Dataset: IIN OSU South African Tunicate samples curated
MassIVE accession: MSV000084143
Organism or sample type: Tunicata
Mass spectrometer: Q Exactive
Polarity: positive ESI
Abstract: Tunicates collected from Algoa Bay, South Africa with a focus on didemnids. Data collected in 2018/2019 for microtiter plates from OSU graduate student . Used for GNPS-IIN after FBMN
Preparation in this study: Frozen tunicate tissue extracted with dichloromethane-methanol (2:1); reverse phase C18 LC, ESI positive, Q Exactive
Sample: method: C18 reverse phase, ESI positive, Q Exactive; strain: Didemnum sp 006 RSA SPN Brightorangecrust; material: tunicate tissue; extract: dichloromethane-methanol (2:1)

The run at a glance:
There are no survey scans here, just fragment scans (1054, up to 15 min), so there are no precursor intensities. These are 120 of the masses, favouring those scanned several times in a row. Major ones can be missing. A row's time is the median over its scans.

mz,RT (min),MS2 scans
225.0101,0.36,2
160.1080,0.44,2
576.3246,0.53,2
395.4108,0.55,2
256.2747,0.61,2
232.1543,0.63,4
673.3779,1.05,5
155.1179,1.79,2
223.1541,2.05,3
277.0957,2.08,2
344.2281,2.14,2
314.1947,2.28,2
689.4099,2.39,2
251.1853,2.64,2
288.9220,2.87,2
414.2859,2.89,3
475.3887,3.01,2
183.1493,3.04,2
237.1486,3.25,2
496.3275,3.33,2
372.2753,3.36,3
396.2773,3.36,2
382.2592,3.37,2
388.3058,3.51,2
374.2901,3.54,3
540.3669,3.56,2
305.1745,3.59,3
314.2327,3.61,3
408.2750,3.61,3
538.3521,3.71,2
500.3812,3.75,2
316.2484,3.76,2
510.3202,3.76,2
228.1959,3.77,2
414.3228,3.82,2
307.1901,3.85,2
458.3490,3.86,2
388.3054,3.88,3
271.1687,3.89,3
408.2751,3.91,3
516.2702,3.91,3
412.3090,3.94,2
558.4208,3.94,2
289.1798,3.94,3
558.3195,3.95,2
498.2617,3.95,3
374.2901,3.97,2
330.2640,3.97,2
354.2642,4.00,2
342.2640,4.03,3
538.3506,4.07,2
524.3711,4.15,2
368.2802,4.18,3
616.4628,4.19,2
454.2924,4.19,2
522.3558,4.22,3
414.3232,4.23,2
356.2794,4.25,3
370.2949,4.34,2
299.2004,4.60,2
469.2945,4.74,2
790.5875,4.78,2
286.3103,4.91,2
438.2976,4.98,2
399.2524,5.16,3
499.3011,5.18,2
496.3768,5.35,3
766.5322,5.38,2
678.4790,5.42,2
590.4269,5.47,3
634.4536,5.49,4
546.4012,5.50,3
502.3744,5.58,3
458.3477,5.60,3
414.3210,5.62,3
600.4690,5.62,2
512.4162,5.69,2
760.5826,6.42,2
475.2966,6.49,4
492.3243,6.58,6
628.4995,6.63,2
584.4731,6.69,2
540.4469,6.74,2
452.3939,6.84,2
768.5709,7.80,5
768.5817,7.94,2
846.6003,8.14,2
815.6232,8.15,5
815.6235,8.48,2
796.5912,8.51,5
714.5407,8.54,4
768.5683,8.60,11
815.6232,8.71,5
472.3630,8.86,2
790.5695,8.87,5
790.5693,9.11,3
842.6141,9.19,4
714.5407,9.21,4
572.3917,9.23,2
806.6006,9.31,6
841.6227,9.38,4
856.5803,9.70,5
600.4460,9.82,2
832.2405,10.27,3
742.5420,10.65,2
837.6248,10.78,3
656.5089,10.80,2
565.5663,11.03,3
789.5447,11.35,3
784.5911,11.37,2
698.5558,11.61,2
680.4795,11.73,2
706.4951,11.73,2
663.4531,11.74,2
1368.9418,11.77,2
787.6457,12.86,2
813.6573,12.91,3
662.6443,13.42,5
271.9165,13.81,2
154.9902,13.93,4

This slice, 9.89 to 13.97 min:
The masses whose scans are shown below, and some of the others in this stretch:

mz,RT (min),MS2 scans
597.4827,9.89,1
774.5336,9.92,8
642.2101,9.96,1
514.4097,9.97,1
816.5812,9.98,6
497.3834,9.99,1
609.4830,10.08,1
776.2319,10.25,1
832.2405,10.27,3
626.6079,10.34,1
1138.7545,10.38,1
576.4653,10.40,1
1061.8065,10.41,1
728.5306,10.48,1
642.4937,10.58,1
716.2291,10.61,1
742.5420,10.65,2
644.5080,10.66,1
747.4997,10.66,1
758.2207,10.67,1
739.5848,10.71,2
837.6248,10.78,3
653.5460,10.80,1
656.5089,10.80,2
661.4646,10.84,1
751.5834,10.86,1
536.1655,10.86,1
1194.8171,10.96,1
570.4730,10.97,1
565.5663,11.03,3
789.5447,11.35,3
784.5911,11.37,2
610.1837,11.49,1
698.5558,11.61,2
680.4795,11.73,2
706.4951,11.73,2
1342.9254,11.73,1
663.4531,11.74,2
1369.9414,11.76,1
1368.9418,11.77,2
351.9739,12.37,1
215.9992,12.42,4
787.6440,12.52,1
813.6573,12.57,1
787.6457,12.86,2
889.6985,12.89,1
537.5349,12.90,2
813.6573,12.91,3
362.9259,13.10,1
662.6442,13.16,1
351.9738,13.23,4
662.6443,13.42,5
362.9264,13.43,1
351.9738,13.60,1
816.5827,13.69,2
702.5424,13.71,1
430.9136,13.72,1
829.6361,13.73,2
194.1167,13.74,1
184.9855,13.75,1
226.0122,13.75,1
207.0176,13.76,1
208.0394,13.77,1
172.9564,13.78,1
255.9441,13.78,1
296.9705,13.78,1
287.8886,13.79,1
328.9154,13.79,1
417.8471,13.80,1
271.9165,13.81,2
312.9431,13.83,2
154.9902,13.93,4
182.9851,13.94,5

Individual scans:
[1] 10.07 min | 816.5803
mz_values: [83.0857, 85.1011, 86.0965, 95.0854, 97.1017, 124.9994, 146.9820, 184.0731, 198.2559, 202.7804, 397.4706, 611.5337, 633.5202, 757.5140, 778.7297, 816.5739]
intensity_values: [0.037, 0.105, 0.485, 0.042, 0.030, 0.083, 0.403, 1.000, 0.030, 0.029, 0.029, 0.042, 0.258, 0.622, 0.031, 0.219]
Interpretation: Low-mass fragments fit 86.0965 C5H12N+, 85.1011 C6H13+. No formula scored well. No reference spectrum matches.

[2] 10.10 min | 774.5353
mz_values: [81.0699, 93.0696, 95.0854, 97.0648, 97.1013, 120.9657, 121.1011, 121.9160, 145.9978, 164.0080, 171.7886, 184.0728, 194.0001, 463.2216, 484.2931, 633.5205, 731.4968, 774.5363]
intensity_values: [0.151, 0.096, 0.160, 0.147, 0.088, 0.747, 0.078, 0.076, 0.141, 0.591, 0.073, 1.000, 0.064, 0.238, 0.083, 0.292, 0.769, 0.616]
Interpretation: Low-mass fragments fit 121.1011 C9H13+, 97.1013 C7H13+, 97.0648 C6H9O+, 95.0854 C7H11+, 93.0696 C7H9+, 81.0699 C6H9+. No formula scored well. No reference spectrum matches.

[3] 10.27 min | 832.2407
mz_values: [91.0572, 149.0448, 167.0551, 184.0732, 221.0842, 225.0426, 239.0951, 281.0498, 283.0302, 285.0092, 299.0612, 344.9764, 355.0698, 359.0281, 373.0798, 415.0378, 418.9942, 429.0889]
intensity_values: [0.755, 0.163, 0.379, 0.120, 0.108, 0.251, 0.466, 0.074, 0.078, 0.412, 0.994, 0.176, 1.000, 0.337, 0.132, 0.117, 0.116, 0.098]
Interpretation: Likely siloxane background ion.

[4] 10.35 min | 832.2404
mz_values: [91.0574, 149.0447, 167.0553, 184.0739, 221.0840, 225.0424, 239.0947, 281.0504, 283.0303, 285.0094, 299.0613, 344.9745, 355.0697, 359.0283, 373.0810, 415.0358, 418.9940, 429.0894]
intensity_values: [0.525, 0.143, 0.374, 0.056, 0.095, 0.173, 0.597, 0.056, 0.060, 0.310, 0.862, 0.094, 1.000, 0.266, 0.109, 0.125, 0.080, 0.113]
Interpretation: Likely siloxane background ion.

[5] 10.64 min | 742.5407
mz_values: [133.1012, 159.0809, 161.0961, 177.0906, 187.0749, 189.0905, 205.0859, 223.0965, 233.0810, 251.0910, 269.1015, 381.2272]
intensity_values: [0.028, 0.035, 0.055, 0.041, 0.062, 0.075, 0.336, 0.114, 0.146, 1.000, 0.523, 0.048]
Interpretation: Ranked ion formulas (unconfirmed): C41H77NO8P+ 0.26. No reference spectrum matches.

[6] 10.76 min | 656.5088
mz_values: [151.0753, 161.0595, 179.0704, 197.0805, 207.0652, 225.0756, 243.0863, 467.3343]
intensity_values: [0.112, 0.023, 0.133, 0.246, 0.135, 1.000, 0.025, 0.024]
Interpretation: Ion C37H70NO8+, likely [M+NH4]+ of C37H66O8; structure open. Class: Carboxylic acids and derivatives.
Peak assignments:
  151.0753 C9H11O2+
  179.0704 C10H11O3+
  197.0805 C10H13O4+
  207.0652 C11H11O4+
  225.0756 C11H13O5+

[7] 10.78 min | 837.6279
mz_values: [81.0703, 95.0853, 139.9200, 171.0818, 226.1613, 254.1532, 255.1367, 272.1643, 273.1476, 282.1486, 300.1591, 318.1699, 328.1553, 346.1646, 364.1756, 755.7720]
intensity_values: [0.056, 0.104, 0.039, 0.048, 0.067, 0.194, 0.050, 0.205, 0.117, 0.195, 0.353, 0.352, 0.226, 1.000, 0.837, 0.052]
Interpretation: Low-mass fragments fit 95.0853 C7H11+, 81.0703 C6H9+. No formula scored well. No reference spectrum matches.

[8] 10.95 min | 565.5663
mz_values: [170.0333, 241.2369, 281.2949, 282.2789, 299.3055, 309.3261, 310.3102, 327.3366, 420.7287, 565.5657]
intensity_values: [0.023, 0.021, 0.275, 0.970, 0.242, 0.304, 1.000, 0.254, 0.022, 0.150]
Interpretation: [M+H]+ of C36H72N2O2; probably N-[2-(hexadecanoylamino)ethyl]octadecanamide, CCCCCCCCCCCCCCCCCC(=O)NCCNC(=O)CCCCCCCCCCCCCCC or a near isomer. Class: Fatty Acyls.
Peak assignments:
  281.2949 C18H37N2+
  282.2789 C18H36NO+
  299.3055 C18H39N2O+
  309.3261 C20H41N2+
  310.3102 C20H40NO+
  327.3366 C20H43N2O+
  565.5657 precursor

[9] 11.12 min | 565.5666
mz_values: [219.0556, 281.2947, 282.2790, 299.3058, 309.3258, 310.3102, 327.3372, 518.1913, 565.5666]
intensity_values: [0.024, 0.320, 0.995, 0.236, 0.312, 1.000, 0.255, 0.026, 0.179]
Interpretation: [M+H]+ of C36H72N2O2; probably N-[2-(hexadecanoylamino)ethyl]octadecanamide, CCCCCCCCCCCCCCCCCC(=O)NCCNC(=O)CCCCCCCCCCCCCCC or a near isomer.
Peak assignments:
  281.2947 C18H37N2+
  282.2790 C18H36NO+
  299.3058 C18H39N2O+
  309.3258 C20H41N2+
  310.3102 C20H40NO+
  327.3372 C20H43N2O+
  565.5666 precursor

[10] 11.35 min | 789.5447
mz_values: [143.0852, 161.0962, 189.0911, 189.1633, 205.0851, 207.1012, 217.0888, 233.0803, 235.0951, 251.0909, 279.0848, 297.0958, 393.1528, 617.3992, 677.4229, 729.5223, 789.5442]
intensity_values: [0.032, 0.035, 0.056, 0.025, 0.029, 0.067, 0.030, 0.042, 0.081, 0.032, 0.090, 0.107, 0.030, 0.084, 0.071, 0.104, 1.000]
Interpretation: Ion formula probably C44H78NaO10+.
Peak assignments:
  143.0852 C11H11+
  161.0962 C11H13O+
  189.0911 C12H13O2+
  189.1633 C14H21+
  205.0851 C12H13O3+
  207.1012 C12H15O3+
  233.0803 C13H13O4+
  251.0909 C13H15O5+
  617.3992 C34H58NaO8+
  677.4229 C36H62NaO10+
  789.5442 precursor

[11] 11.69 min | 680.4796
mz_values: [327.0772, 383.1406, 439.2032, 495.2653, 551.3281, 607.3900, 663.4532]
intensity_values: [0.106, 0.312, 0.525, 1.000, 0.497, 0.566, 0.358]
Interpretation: Likely Tris(2,4-di-tert-butylphenyl)phosphate, CC(C)(C)c1ccc(OP(=O)(Oc2ccc(C(C)(C)C)cc2C(C)(C)C)Oc2ccc(C(C)(C)C)cc2C(C)(C)C)c(C(C)(C)C)c1 (C42H63O4P, [M+NH4]+).
Candidates for C42H63O4P [M+NH4]+, with the chance of each:
  Tris(2,4-di-tert-butylphenyl)phosphate, CC(C)(C)c1ccc(OP(=O)(Oc2ccc(C(C)(C)C)cc2C(C)(C)C)Oc2ccc(C(C)(C)C)cc2C(C)(C)C)c(C(C)(C)C)c1 (84%)
  other (16%)
Peak assignments:
  327.0772 C18H16O4P+
  383.1406 C22H24O4P+
  439.2032 C26H32O4P+
  495.2653 C30H40O4P+
  551.3281 C34H48O4P+
  607.3900 C38H56O4P+ (loss of C4H11N)
  663.4532 C42H64O4P+ (loss of NH3)

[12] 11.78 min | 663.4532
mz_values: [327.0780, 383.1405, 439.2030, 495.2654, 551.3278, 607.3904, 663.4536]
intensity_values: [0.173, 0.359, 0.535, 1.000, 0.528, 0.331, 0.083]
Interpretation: Comes out with scan 11, and the two masses fit one molecule, C42H63O4P, as [M+NH4]+ there and [M+H]+ here. Level 2: Tris(2,4-di-tert-butylphenyl)phosphate | C42H63O4P | [M+H]+ | CC(C)(C)c1ccc(OP(=O)(Oc2ccc(C(C)(C)C)cc2C(C)(C)C)Oc2ccc(C(C)(C)C)cc2C(C)(C)C)c(C(C)(C)C)c1. Class: Organic phosphoric acids and derivatives.
Peak assignments:
  383.1405 C22H24O4P+
  439.2030 C26H32O4P+
  495.2654 C30H40O4P+
  551.3278 C34H48O4P+
  607.3904 C38H56O4P+ (loss of C4H8)
  663.4536 precursor

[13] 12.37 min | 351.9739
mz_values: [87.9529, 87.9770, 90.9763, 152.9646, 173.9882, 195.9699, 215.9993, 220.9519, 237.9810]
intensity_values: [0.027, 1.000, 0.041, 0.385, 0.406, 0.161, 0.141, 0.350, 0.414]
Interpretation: Likely inorganic or metal-containing ion.

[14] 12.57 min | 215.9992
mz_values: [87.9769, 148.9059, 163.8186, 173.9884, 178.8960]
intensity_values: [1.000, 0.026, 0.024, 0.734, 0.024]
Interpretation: Likely inorganic or metal-containing ion.

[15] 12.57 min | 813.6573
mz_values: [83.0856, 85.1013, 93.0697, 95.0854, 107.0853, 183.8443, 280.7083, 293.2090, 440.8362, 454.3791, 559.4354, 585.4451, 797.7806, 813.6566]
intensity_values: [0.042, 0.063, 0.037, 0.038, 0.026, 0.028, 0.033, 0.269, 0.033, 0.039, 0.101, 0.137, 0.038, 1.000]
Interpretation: Low-mass fragments fit 107.0853 C8H11+, 95.0854 C7H11+, 93.0697 C7H9+, 85.1013 C6H13+, 83.0856 C6H11+. No formula scored well. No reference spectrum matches.

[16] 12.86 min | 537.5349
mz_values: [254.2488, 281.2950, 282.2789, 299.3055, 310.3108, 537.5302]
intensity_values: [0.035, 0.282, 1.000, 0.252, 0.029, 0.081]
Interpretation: [M+H]+ of C34H68N2O2; probably N-[2-(hexadecanoylamino)ethyl]hexadecanamide, CCCCCCCCCCCCCCCC(=O)NCCNC(=O)CCCCCCCCCCCCCCC or a near isomer. Class: Fatty Acyls.
Peak assignments:
  281.2950 C18H37N2+
  282.2789 C18H36NO+
  299.3055 C18H39N2O+
  537.5302 precursor

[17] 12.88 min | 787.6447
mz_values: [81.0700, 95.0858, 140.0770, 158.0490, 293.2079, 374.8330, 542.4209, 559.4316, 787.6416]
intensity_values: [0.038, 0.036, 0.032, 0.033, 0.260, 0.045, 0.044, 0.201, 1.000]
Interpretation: Low-mass fragments fit 95.0858 C7H11+, 81.0700 C6H9+. No formula scored well. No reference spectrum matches.

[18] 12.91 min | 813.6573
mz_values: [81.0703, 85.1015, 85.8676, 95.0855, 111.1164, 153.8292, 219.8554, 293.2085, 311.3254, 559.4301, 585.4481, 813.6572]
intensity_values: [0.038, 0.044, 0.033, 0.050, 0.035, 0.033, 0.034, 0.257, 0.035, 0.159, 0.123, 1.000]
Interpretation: Low-mass fragments fit 111.1164 C8H15+, 95.0855 C7H11+, 85.1015 C6H13+, 81.0703 C6H9+. No formula scored well. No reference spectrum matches.

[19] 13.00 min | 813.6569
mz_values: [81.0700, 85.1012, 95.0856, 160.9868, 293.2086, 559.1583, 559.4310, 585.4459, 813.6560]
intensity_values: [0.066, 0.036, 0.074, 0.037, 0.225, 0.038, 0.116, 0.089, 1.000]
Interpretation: Low-mass fragments fit 95.0856 C7H11+, 85.1012 C6H13+, 81.0700 C6H9+. No formula scored well. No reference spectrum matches.

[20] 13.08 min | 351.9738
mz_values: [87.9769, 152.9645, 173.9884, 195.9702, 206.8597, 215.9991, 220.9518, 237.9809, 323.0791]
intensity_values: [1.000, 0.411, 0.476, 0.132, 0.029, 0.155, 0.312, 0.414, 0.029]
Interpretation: Likely inorganic or metal-containing ion.

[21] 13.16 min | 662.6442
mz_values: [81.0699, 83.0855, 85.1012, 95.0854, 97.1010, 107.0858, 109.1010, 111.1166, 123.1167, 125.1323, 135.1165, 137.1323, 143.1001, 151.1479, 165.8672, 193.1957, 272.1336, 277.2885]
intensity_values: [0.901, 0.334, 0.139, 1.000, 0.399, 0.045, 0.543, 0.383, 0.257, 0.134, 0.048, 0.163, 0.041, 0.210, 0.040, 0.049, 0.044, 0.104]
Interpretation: Ion C43H84NO3+, likely [M+NH4]+ of C43H80O3; structure open.
Peak assignments:
  81.0699 C6H9+
  83.0855 C6H11+
  85.1012 C6H13+
  95.0854 C7H11+
  97.1010 C7H13+
  107.0858 C8H11+
  109.1010 C8H13+
  111.1166 C8H15+
  123.1167 C9H15+
  125.1323 C9H17+
  135.1165 C10H15+
  137.1323 C10H17+
  151.1479 C11H19+
  193.1957 C14H25+
  277.2885 C20H37+

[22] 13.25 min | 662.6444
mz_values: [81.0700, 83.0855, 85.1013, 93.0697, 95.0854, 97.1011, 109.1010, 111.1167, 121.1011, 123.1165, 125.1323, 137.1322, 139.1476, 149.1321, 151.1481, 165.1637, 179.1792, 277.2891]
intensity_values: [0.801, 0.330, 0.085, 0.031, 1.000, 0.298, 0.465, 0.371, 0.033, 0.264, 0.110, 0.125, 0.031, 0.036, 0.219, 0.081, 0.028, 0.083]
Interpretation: Ion C43H84NO3+, likely [M+NH4]+ of C43H80O3; structure open.
Peak assignments:
  81.0700 C6H9+
  83.0855 C6H11+
  85.1013 C6H13+
  95.0854 C7H11+
  97.1011 C7H13+
  109.1010 C8H13+
  111.1167 C8H15+
  123.1165 C9H15+
  125.1323 C9H17+
  137.1322 C10H17+
  151.1481 C11H19+
  165.1637 C12H21+
  277.2891 C20H37+

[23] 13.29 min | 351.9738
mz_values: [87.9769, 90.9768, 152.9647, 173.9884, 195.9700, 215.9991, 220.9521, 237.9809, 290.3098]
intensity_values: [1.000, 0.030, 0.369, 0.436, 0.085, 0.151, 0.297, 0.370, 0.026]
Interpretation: Likely inorganic or metal-containing ion.

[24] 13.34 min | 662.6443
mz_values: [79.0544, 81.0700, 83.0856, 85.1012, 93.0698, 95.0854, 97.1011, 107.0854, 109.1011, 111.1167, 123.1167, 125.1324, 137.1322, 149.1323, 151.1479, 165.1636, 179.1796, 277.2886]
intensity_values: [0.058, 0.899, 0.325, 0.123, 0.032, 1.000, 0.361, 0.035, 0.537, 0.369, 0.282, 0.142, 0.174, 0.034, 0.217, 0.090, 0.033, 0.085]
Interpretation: Ion C43H84NO3+, likely [M+NH4]+ of C43H80O3; structure open.
Peak assignments:
  79.0544 C6H7+
  81.0700 C6H9+
  83.0856 C6H11+
  85.1012 C6H13+
  95.0854 C7H11+
  97.1011 C7H13+
  109.1011 C8H13+
  111.1167 C8H15+
  123.1167 C9H15+
  125.1324 C9H17+
  137.1322 C10H17+
  151.1479 C11H19+
  165.1636 C12H21+
  277.2886 C20H37+

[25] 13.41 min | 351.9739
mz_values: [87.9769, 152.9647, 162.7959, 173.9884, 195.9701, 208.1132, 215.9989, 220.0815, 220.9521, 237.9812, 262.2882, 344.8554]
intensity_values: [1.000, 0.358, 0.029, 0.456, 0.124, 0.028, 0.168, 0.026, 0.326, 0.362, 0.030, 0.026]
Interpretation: Likely inorganic or metal-containing ion.

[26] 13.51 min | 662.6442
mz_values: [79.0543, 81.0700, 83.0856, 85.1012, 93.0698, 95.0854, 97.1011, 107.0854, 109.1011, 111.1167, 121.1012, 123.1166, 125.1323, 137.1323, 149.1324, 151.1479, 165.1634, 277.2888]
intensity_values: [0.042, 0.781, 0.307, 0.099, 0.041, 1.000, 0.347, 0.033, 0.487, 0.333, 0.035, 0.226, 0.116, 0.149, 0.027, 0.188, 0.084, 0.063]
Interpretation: Ion C43H84NO3+, likely [M+NH4]+ of C43H80O3; structure open.
Peak assignments:
  79.0543 C6H7+
  81.0700 C6H9+
  83.0856 C6H11+
  85.1012 C6H13+
  93.0698 C7H9+
  95.0854 C7H11+
  97.1011 C7H13+
  109.1011 C8H13+
  111.1167 C8H15+
  123.1166 C9H15+
  125.1323 C9H17+
  137.1323 C10H17+
  151.1479 C11H19+
  165.1634 C12H21+
  277.2888 C20H37+

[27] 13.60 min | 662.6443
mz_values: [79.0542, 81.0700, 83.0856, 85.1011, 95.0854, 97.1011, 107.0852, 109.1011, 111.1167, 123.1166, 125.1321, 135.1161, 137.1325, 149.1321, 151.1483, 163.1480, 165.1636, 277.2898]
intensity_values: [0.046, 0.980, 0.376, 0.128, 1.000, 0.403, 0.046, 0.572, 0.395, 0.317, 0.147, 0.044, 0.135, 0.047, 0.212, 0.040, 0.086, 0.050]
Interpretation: Ion C43H84NO3+, likely [M+NH4]+ of C43H80O3; structure open.
Peak assignments:
  79.0542 C6H7+
  81.0700 C6H9+
  83.0856 C6H11+
  85.1011 C6H13+
  95.0854 C7H11+
  97.1011 C7H13+
  107.0852 C8H11+
  109.1011 C8H13+
  111.1167 C8H15+
  123.1166 C9H15+
  125.1321 C9H17+
  135.1161 C10H15+
  137.1325 C10H17+
  149.1321 C11H17+
  151.1483 C11H19+
  163.1480 C12H19+
  165.1636 C12H21+
  277.2898 C20H37+

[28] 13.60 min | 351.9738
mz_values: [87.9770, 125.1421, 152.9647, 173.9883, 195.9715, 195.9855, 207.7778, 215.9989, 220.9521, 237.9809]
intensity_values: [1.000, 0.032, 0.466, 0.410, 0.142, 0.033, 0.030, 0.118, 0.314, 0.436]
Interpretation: Likely inorganic or metal-containing ion.

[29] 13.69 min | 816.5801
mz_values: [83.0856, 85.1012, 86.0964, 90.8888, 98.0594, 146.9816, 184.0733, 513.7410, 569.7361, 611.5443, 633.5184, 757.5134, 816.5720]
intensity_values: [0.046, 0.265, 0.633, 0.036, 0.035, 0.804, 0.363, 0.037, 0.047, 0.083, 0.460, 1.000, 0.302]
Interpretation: Low-mass fragments fit 86.0964 C5H12N+, 85.1012 C6H13+. No formula scored well. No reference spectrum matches.

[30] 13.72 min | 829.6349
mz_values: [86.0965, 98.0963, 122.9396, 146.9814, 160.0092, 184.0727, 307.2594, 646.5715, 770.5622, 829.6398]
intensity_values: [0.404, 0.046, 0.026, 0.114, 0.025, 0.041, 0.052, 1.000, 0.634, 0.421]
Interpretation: Losses from the precursor: C3H9N to 770.5622. Low-mass fragments fit 86.0965 C5H12N+. No formula scored well. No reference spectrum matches.

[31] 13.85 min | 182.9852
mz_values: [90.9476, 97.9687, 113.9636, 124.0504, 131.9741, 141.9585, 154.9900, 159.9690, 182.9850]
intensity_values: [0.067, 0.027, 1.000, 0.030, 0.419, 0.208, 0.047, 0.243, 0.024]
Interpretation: Likely inorganic or metal-containing ion.

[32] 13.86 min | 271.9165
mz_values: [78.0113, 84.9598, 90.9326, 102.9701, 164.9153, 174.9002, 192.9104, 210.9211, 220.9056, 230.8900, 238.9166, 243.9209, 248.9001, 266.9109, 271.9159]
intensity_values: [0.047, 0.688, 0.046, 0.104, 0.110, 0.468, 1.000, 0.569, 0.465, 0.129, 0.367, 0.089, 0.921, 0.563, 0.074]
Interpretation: Likely inorganic or metal-containing ion.

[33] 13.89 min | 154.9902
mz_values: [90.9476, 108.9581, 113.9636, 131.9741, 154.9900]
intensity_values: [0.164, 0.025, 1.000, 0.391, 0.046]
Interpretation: Likely inorganic or metal-containing ion.

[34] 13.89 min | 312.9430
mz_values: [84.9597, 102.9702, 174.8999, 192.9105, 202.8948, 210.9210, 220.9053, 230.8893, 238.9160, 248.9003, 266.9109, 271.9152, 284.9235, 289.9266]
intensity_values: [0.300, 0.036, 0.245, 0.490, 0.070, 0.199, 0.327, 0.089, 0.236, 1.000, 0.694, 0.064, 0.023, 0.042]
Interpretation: Likely inorganic or metal-containing ion.

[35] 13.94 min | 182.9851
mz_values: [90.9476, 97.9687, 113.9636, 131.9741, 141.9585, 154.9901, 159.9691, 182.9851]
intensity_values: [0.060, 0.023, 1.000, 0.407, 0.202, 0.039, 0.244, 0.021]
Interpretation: Likely inorganic or metal-containing ion.

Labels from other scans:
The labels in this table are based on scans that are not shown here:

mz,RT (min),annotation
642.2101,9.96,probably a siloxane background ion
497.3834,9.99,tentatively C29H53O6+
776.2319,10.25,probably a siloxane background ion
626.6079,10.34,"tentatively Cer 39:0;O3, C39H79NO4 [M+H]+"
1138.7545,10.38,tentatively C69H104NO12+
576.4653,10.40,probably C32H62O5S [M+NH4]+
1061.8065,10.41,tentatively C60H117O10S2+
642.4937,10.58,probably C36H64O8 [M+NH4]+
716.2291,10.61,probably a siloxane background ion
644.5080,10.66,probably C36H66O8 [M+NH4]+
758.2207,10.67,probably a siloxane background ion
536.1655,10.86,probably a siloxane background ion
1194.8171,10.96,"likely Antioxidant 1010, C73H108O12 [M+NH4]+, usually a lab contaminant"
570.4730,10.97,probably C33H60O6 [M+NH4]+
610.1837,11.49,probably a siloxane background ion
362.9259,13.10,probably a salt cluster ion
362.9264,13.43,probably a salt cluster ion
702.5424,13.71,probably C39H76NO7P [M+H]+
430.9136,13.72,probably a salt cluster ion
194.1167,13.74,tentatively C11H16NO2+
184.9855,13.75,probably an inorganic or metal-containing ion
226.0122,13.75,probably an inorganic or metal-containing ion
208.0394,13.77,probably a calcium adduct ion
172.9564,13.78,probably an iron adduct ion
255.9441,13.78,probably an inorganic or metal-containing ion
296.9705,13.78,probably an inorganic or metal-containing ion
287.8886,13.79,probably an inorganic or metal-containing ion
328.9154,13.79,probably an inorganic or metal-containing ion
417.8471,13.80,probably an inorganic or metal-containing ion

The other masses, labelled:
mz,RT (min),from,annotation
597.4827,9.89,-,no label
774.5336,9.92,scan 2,no label
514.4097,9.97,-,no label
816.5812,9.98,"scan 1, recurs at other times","no label (perhaps background, or a peak's tail)"
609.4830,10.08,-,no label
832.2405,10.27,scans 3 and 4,probably a siloxane background ion
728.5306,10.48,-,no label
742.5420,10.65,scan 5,no label
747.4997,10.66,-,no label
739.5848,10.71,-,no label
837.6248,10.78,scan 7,no label
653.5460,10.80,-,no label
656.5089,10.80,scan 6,probably C37H66O8 [M+NH4]+
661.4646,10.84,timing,probably [M+Na]+ of the molecule that gives 656.5089 (C37H66O8)
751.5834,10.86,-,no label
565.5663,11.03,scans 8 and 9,"likely N-[2-(hexadecanoylamino)ethyl]octadecanamide or an isomer, C36H72N2O2 [M+H]+, usually a lab contaminant"
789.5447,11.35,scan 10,tentatively C44H78NaO10+
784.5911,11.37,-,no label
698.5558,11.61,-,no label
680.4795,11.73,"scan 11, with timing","probably [M+NH4]+ of the molecule that gives 663.4531 (putatively Tris(2,4-di-tert-butylphenyl)phosphate), usually a lab contaminant"
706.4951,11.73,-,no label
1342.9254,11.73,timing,"probably [2M+NH4]+ of the molecule that gives 663.4531 (putatively Tris(2,4-di-tert-butylphenyl)phosphate), usually a lab contaminant"
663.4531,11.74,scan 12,"putatively Tris(2,4-di-tert-butylphenyl)phosphate, C42H63O4P [M+H]+, usually a lab contaminant"
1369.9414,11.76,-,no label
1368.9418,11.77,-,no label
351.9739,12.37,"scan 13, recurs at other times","probably an inorganic or metal-containing ion (perhaps background, or a peak's tail)"
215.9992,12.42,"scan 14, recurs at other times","probably an inorganic or metal-containing ion (perhaps background, or a peak's tail)"
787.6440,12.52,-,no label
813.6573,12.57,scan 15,no label
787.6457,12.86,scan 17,no label
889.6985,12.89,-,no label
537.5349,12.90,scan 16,"likely N-[2-(hexadecanoylamino)ethyl]hexadecanamide or an isomer, C34H68N2O2 [M+H]+, usually a lab contaminant"
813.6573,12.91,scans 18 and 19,no label
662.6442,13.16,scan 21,probably C43H80O3 [M+NH4]+
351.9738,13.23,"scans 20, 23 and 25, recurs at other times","probably an inorganic or metal-containing ion (perhaps background, or a peak's tail)"
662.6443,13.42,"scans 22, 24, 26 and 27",probably C43H80O3 [M+NH4]+
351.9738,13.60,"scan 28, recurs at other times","probably an inorganic or metal-containing ion (perhaps background, or a peak's tail)"
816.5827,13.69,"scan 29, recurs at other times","no label (perhaps background, or a peak's tail)"
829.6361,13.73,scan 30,no label
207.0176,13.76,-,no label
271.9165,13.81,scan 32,probably an inorganic or metal-containing ion
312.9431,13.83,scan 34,probably an inorganic or metal-containing ion
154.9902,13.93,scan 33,probably an inorganic or metal-containing ion
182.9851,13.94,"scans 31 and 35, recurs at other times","probably an inorganic or metal-containing ion (perhaps background, or a peak's tail)"

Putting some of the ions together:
- At 10.80 min, 2 masses probably come from one molecule, C37H66O8: 656.5089 [M+NH4]+ and 661.4646 [M+Na]+.
- At 11.74 min, 3 masses probably come from one molecule, putatively Tris(2,4-di-tert-butylphenyl)phosphate (C42H63O4P), usually a lab contaminant: 663.4531 [M+H]+, 680.4795 [M+NH4]+ and 1342.9254 [2M+NH4]+.